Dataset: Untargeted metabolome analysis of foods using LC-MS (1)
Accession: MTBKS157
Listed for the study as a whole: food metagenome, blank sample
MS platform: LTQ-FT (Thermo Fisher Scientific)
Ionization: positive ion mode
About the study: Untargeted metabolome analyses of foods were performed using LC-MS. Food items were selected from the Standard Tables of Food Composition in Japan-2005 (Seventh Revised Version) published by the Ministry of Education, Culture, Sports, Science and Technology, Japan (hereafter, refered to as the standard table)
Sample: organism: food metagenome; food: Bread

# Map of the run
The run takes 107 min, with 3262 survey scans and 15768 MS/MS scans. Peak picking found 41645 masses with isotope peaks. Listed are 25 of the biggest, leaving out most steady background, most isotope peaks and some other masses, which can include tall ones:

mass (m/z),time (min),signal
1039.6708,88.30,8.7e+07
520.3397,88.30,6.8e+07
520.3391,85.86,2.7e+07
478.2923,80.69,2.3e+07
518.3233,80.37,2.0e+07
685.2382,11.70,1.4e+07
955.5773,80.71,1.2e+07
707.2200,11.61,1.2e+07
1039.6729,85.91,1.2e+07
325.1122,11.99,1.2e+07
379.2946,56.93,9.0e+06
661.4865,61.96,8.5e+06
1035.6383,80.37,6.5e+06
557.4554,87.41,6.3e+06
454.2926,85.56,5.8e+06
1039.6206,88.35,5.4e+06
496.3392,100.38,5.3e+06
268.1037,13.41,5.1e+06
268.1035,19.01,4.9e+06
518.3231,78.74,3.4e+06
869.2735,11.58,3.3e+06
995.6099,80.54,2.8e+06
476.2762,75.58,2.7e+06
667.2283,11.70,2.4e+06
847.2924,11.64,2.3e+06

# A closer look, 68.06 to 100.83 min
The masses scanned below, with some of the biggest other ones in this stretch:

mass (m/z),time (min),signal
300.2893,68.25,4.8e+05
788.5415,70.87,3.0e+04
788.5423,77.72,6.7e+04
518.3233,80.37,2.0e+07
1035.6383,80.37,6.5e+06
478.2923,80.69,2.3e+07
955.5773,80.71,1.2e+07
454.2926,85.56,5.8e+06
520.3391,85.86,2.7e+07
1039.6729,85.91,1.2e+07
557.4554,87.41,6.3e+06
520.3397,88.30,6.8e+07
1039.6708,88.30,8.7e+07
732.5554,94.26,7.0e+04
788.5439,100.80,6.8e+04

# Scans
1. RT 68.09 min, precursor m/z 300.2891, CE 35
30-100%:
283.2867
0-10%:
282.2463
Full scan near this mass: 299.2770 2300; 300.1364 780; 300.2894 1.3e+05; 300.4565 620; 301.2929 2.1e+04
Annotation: Composition C18H38NO2+; not identified further.

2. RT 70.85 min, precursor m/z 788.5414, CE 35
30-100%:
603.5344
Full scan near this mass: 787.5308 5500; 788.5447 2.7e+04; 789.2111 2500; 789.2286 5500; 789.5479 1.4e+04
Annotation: Composition C42H79NO10P+; not identified further.

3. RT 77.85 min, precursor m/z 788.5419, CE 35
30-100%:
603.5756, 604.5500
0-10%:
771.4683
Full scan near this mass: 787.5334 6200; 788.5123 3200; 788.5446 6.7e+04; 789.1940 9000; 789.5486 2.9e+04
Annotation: Likely formula C42H78NO10P ([M+H]+, ion C42H79NO10P+).

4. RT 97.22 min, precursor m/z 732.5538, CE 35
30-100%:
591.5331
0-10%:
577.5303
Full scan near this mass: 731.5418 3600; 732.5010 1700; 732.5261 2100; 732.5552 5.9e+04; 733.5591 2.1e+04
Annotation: Composition C40H79NO8P+; not identified further.

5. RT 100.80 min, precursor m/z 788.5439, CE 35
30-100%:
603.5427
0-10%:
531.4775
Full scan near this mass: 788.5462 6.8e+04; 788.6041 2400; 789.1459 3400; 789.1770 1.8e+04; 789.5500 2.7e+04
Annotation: Likely formula C42H78NO10P ([M+H]+, ion C42H79NO10P+).

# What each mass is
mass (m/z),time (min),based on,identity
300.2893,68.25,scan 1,C18H38NO2+
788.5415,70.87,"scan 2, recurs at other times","C42H79NO10P+ (perhaps background, or a peak's tail)"
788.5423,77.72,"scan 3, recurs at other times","probably C42H78NO10P [M+H]+ (perhaps background, or a peak's tail)"
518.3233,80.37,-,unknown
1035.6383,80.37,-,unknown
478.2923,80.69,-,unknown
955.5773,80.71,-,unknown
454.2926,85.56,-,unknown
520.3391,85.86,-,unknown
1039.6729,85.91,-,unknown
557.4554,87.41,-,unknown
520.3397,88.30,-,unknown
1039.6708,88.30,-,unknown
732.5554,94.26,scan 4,C40H79NO8P+
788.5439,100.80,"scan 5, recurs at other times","probably C42H78NO10P [M+H]+ (perhaps background, or a peak's tail)"